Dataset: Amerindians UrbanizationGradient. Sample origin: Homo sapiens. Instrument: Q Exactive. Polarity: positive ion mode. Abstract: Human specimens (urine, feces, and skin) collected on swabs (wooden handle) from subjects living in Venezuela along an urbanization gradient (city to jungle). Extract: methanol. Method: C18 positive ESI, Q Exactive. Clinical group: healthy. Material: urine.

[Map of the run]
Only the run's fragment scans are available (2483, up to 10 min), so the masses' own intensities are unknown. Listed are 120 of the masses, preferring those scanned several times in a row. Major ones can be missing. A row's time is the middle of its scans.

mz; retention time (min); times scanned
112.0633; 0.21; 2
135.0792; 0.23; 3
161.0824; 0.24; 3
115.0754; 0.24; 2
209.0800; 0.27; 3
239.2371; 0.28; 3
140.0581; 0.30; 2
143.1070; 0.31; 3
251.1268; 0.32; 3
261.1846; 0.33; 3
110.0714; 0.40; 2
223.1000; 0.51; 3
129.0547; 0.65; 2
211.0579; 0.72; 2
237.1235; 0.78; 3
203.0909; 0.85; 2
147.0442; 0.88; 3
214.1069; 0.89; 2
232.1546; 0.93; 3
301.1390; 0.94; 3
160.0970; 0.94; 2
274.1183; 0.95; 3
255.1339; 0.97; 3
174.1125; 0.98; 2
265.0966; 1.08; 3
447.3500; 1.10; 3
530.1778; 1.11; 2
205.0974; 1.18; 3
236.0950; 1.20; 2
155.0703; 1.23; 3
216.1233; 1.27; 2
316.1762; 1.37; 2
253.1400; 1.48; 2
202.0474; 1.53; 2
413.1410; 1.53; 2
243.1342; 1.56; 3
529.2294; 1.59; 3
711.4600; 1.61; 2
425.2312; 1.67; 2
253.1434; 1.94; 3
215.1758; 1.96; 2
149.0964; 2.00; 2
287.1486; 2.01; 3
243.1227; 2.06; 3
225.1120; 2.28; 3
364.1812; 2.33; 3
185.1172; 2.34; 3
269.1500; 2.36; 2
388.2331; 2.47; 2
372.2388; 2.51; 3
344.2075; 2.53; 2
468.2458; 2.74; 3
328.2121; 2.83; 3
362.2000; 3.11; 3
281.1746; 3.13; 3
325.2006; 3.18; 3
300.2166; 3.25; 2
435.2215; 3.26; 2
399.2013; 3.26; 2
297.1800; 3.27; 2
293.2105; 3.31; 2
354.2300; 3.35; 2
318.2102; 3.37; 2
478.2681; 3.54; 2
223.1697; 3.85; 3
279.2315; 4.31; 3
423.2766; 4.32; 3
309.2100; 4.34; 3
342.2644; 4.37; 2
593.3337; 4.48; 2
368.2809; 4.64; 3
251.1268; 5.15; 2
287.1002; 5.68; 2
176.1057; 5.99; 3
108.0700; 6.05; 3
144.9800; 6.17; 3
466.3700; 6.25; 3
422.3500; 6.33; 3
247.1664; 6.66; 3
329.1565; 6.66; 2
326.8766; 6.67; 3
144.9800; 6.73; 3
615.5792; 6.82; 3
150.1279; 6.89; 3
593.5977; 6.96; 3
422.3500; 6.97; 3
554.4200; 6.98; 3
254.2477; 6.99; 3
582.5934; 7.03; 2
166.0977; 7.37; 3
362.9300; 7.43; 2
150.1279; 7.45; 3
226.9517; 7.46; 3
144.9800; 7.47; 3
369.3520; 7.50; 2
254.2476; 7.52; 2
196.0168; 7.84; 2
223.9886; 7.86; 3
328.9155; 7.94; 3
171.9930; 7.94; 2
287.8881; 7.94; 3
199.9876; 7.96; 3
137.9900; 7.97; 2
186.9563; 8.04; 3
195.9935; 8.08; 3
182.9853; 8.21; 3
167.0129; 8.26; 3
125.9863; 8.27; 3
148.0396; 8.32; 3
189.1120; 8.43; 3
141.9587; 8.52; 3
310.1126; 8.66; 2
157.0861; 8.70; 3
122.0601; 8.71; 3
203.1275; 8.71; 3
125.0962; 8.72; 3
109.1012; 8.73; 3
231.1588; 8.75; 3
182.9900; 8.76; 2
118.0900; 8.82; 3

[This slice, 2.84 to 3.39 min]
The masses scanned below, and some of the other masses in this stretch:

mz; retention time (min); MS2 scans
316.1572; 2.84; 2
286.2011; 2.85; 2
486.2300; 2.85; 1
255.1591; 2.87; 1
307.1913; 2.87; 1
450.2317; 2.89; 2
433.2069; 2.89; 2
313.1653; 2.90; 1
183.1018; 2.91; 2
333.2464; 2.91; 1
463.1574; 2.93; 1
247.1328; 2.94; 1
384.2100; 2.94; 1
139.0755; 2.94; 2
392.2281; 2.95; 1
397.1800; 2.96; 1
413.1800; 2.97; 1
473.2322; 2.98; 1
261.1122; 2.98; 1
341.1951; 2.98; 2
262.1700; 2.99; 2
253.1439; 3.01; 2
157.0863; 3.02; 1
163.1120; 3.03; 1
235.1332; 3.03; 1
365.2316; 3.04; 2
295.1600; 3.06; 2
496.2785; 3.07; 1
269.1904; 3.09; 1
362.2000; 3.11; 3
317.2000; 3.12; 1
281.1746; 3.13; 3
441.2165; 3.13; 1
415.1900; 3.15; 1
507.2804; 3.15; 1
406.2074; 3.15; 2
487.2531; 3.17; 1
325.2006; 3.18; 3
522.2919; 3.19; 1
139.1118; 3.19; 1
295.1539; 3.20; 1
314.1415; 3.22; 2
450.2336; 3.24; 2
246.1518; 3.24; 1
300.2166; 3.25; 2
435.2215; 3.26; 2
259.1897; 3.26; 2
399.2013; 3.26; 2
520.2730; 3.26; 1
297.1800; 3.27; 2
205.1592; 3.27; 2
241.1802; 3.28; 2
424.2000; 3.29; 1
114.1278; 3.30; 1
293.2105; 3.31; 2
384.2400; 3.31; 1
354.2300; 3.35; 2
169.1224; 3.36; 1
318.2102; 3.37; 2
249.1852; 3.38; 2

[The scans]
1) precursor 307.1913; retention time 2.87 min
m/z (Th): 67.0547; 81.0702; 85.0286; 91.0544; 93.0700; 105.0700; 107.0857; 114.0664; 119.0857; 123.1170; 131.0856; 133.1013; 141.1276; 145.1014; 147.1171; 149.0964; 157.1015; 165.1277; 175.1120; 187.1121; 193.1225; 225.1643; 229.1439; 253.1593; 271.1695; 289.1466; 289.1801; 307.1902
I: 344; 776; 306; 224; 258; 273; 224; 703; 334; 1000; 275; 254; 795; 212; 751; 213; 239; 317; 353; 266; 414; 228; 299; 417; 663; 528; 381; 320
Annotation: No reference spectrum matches. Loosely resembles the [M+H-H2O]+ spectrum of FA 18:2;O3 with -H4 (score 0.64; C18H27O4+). Candidate ion formulas, none certain: C18H27O4+, score 0.82. Neutral losses: H2O to 289.1801, 2 H2O to 271.1695, 3 H2O to 253.1593, C6H6 to 229.1439. Small ions: 147.1171 C11H15+, 123.1170 C9H15+, 119.0857 C9H11+, 81.0702 C6H9+, 67.0547 C5H7+.

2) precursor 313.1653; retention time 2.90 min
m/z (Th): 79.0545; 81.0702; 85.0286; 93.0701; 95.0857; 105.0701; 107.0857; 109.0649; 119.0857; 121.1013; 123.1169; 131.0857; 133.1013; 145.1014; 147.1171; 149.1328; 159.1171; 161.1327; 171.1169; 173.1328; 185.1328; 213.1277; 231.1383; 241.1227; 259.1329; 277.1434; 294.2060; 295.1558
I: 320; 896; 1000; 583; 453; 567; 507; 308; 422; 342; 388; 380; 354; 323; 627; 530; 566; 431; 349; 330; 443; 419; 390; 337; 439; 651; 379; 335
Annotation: Ion C16H25O6+, likely [M+H]+ of C16H24O6; structure open.

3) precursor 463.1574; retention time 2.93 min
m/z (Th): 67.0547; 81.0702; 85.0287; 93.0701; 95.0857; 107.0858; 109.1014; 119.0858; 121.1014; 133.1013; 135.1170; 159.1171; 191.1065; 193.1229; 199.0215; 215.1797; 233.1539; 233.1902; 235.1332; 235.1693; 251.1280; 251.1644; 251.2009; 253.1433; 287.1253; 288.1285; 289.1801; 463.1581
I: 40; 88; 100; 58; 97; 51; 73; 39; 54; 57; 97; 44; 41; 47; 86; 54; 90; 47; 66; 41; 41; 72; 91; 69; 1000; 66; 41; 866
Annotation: Best ion formula, uncertain: C21H28NaO10+.

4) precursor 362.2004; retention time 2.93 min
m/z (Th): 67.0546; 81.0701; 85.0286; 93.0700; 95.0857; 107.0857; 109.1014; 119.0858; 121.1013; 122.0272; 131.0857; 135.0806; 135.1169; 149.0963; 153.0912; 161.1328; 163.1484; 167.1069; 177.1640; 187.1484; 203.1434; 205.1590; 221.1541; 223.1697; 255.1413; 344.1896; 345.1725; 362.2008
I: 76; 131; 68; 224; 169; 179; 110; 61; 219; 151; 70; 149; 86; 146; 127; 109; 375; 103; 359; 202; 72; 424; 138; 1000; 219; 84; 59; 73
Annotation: Ion C17H32NO5S+, likely [M+H]+ of C17H31NO5S; structure open.

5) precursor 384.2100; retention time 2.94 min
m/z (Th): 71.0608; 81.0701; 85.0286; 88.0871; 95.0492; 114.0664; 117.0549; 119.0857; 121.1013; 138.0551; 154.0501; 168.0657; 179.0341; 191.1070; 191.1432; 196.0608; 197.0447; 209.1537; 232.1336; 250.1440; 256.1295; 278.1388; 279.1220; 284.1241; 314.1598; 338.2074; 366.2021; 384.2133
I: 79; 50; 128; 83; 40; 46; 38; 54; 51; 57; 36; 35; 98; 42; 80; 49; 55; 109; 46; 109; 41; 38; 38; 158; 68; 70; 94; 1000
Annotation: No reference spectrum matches. No confident formula. Small ions: 119.0857 C9H11+, 88.0871 C3H10N3+, 85.0286 C4H5O2+, 81.0701 C6H9+, 71.0608 C3H7N2+.

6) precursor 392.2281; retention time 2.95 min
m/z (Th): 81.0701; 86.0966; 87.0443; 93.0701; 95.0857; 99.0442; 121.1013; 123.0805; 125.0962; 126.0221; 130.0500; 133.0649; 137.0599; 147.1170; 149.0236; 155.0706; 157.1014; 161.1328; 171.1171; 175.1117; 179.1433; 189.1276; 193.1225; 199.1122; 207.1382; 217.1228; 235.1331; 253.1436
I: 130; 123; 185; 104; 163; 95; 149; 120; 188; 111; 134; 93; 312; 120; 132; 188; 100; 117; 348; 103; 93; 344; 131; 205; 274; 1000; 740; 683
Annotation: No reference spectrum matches. No confident formula. Small ions: 171.1171 C13H15+, 130.0500 C5H8NO3+, 95.0857 C7H11+, 87.0443 C4H7O2+, 81.0701 C6H9+.

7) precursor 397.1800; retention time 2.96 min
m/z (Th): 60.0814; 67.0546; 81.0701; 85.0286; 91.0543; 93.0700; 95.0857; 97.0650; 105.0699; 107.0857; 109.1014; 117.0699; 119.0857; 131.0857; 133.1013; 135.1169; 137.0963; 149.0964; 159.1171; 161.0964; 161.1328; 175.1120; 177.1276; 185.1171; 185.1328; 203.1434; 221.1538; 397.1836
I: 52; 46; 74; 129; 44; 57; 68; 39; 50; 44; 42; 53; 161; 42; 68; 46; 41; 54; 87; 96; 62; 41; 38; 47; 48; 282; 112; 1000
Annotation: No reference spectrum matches. No confident formula. Small ions: 159.1171 C12H15+, 119.0857 C9H11+, 95.0857 C7H11+, 85.0286 C4H5O2+, 81.0701 C6H9+.

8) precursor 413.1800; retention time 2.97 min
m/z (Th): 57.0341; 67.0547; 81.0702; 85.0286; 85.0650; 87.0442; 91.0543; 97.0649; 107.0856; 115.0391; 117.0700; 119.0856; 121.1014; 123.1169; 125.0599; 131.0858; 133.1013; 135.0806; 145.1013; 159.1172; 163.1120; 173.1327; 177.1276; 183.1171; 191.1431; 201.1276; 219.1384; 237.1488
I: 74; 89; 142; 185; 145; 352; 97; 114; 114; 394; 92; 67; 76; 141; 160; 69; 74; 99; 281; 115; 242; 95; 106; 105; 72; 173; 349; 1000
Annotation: Best ion formula, uncertain: C20H29O9+.

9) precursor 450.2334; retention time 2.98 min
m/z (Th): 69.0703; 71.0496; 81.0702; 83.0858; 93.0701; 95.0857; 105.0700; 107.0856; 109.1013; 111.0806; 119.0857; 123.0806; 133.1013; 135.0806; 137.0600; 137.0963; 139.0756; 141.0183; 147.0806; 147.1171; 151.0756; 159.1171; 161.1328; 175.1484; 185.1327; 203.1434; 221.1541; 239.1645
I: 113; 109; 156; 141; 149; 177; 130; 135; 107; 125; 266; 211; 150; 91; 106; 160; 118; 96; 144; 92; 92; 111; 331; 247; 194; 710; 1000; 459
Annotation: Ion C20H36NO10+, likely [M+NH4]+ of C20H32O10; structure open. A better scan would help confirm this.

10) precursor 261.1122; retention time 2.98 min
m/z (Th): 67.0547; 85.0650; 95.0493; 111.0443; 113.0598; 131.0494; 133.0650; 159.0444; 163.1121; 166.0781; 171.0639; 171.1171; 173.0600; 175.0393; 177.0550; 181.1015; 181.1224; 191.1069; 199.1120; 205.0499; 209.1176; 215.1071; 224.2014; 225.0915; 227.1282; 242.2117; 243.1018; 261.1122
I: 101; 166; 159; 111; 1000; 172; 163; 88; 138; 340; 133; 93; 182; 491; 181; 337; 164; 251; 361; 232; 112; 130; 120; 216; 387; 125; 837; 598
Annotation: Ion formula C15H17O4+; adduct and structure open.

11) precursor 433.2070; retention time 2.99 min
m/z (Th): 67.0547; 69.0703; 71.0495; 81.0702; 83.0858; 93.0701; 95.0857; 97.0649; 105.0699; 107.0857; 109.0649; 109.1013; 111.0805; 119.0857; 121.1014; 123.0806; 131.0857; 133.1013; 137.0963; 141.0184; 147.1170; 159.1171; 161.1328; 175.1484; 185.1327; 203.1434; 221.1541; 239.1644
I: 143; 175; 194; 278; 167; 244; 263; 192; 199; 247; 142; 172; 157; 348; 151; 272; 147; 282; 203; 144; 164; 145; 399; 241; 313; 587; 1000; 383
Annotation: Elutes with scan 9, and the two masses fit one molecule, C20H32O10, as [M+NH4]+ there and [M+H]+ here. So this ion is probably C20H33O10+.

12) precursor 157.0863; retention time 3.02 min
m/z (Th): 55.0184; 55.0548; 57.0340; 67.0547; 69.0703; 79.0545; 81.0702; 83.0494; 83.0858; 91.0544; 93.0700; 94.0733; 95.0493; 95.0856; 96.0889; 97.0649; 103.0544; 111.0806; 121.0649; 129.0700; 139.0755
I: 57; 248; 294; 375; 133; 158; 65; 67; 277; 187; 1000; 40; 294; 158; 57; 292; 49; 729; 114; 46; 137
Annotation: Best ion formula, uncertain: C8H13O3+. A better scan would help confirm this.

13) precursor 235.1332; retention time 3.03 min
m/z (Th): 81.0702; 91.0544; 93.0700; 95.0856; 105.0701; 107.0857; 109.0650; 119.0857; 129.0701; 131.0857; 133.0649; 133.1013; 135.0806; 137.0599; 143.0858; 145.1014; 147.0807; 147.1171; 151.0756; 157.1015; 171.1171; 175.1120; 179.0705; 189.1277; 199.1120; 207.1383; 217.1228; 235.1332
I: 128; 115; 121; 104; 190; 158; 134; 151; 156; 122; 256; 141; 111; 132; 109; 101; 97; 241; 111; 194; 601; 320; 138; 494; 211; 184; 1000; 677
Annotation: Level 3: related to the [M+H]+ ion of Terrecyclic Acid, C=C1C(=O)CC2C3CCC(C(=O)O)C12CC3(C)C, with -CH2 (-14.0157 Da). So [M+H]+ of C14H18O3. Most simply one CH2 fewer (demethylated form or lower homolog), position undetermined. The link is tentative.

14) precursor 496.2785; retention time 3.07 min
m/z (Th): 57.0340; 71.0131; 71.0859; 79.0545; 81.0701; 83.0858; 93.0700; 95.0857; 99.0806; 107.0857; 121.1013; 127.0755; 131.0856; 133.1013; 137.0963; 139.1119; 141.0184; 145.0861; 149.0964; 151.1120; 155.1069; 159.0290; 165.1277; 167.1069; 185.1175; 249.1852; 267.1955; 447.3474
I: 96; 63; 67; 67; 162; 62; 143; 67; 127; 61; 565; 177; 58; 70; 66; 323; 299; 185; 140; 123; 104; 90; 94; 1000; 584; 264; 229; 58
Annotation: Ion C22H42NO11+, likely [M+NH4]+ of C22H38O11; structure open.

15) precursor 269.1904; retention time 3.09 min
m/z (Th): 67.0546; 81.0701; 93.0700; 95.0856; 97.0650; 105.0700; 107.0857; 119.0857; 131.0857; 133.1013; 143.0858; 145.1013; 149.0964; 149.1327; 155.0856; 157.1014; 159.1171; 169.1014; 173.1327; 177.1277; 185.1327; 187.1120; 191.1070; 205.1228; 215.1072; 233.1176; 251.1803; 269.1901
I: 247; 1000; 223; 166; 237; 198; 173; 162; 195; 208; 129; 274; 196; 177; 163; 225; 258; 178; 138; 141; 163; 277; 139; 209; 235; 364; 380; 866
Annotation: Ion formula C19H25O+; adduct and structure open. Possibly formed in the source.

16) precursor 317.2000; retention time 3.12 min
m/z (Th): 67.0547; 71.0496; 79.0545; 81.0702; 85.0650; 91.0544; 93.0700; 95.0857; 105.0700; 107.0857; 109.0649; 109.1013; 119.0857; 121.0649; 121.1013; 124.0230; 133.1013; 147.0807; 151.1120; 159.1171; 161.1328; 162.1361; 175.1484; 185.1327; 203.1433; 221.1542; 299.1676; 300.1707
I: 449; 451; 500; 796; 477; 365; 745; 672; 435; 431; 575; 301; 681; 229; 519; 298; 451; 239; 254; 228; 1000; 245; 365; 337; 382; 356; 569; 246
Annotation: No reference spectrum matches. Candidate ion formulas, none certain: C14H29N4O2S+, score 0.40. Small ions: 161.1328 C12H17+, 119.0857 C9H11+, 95.0857 C7H11+, 93.0700 C7H9+, 81.0702 C6H9+.

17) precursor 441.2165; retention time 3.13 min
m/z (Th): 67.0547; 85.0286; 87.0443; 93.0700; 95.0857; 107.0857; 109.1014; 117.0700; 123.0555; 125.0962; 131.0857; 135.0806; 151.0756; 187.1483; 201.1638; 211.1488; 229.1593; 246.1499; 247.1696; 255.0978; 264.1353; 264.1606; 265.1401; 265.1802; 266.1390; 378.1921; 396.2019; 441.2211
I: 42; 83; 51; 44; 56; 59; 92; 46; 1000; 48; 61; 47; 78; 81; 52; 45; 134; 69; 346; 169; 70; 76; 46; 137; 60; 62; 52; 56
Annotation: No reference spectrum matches. No confident formula. Small ions: 131.0857 C10H11+, 109.1014 C8H13+, 107.0857 C8H11+, 95.0857 C7H11+, 85.0286 C4H5O2+.

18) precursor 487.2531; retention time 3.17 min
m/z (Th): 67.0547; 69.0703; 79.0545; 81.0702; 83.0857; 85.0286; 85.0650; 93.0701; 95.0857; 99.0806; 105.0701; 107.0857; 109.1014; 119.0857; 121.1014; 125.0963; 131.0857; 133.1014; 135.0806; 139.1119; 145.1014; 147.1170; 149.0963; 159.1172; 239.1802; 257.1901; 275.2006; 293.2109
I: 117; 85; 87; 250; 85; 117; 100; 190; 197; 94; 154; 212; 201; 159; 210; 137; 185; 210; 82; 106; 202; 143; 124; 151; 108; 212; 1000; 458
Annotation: Ion formula C24H39O10+; adduct and structure open.

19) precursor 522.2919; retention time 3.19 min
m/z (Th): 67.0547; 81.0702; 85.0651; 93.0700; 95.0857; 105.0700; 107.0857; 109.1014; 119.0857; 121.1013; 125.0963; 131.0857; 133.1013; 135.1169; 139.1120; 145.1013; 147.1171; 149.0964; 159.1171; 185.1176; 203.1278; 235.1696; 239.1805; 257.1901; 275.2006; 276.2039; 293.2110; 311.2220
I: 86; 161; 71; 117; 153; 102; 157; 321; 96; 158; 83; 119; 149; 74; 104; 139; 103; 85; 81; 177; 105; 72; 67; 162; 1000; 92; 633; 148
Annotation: Ion C24H44NO11+, likely [M+NH4]+ of C24H40O11; structure open. Likely class: Fatty Acyls.

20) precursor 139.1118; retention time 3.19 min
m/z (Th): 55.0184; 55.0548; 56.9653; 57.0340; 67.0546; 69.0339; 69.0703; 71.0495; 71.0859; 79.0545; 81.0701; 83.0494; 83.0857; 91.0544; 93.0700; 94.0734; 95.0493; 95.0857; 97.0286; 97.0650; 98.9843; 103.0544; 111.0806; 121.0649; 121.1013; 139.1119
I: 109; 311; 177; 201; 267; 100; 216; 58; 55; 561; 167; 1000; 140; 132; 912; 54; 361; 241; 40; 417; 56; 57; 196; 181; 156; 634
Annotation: Ion formula C9H15O+; adduct and structure open.

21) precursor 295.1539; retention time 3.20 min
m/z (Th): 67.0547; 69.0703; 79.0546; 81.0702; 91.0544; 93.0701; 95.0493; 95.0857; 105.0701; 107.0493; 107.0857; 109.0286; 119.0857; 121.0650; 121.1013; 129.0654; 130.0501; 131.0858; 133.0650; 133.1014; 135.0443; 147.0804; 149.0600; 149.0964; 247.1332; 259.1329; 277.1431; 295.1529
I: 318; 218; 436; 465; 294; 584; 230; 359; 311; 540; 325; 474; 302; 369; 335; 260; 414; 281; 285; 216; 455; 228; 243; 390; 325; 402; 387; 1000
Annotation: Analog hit: 12,15-dihydroxy-7-methyl-8-oxabicyclo[11.3.0]hexadeca-2,10-dien-9-one | CC1CCCC=CC2CC(O)CC2C(O)C=CC(=O)O1 | [M+H-H2O]+ | delta +31.9898 | +O2. Ion formula C16H23O5+. The link is tentative.

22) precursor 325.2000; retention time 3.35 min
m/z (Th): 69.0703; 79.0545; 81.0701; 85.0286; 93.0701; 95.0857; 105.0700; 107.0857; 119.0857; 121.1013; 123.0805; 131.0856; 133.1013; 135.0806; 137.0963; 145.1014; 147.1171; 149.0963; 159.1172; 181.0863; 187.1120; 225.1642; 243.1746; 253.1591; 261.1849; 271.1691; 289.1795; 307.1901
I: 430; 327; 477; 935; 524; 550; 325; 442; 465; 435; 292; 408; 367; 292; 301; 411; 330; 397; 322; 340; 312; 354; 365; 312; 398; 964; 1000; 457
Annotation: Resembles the [M+H-H2O]+ spectrum of FA 18:2;O3 (m/z 311.2217); the precursor differs by +O -H2. That gives C18H29O5+. Treat the relationship as a lead only.

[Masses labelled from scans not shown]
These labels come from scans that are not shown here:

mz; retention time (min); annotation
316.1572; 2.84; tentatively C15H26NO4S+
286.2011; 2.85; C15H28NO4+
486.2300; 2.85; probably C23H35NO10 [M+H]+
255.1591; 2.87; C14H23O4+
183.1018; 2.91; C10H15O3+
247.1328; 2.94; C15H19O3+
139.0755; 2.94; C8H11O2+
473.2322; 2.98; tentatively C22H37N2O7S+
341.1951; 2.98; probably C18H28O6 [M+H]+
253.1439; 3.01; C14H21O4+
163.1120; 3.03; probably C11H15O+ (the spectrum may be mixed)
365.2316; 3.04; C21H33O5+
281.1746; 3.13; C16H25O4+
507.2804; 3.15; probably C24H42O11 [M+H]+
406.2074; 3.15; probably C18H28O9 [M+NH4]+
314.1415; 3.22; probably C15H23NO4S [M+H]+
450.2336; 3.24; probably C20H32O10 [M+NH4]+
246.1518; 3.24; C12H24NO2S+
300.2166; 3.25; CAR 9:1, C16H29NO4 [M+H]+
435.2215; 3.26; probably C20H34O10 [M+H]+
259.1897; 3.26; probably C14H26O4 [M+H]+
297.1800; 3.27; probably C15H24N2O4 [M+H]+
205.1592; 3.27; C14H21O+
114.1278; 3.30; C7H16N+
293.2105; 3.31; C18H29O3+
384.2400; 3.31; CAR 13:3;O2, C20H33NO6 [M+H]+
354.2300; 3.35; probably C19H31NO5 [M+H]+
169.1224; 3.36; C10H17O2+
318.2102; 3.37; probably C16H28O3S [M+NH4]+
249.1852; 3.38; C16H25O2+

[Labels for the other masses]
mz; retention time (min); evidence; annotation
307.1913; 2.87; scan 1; unknown
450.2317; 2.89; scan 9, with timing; probably [M+NH4]+ of the molecule that gives 433.2069 (C20H32O10)
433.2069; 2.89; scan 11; probably C20H32O10 [M+H]+
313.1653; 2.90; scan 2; probably C16H24O6 [M+H]+
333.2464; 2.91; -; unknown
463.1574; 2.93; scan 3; tentatively C21H28NaO10+
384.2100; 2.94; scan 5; unknown
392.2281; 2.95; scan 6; unknown
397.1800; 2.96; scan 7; unknown
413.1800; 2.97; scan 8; tentatively C20H29O9+
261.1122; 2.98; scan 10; C15H17O4+
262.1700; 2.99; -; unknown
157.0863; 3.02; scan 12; tentatively C8H13O3+
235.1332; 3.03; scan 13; probably C14H18O3 [M+H]+
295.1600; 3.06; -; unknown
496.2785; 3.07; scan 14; probably C22H38O11 [M+NH4]+
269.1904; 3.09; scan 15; C19H25O+
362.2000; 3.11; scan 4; probably C17H31NO5S [M+H]+
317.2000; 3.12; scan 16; unknown
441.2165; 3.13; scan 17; unknown
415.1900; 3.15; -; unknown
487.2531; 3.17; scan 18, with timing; probably [M+H-H2O]+ of the molecule that gives 522.2919 (C24H40O11)
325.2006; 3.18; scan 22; C18H29O5+
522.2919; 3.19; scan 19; probably C24H40O11 [M+NH4]+
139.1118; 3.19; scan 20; C9H15O+
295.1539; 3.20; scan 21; C16H23O5+
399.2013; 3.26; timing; probably [M+H-2H2O]+ of the molecule that gives 435.2215 (C20H34O10)
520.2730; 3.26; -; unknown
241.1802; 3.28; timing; probably [M+H-H2O]+ of the molecule that gives 259.1897 (C14H26O4)
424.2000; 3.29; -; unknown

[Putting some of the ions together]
- At 2.89 min, 2 masses probably come from one molecule, C20H32O10: 433.2069 [M+H]+ and 450.2317 [M+NH4]+.
- At 3.19 min, 2 masses probably come from one molecule, C24H40O11: 522.2919 [M+NH4]+ and 487.2531 [M+H-H2O]+.
- At 3.26 min, 2 masses probably come from one molecule, C20H34O10: 435.2215 [M+H]+ and 399.2013 [M+H-2H2O]+.
- At 3.26 min, 2 masses probably come from one molecule, C14H26O4: 259.1897 [M+H]+ and 241.1802 [M+H-H2O]+.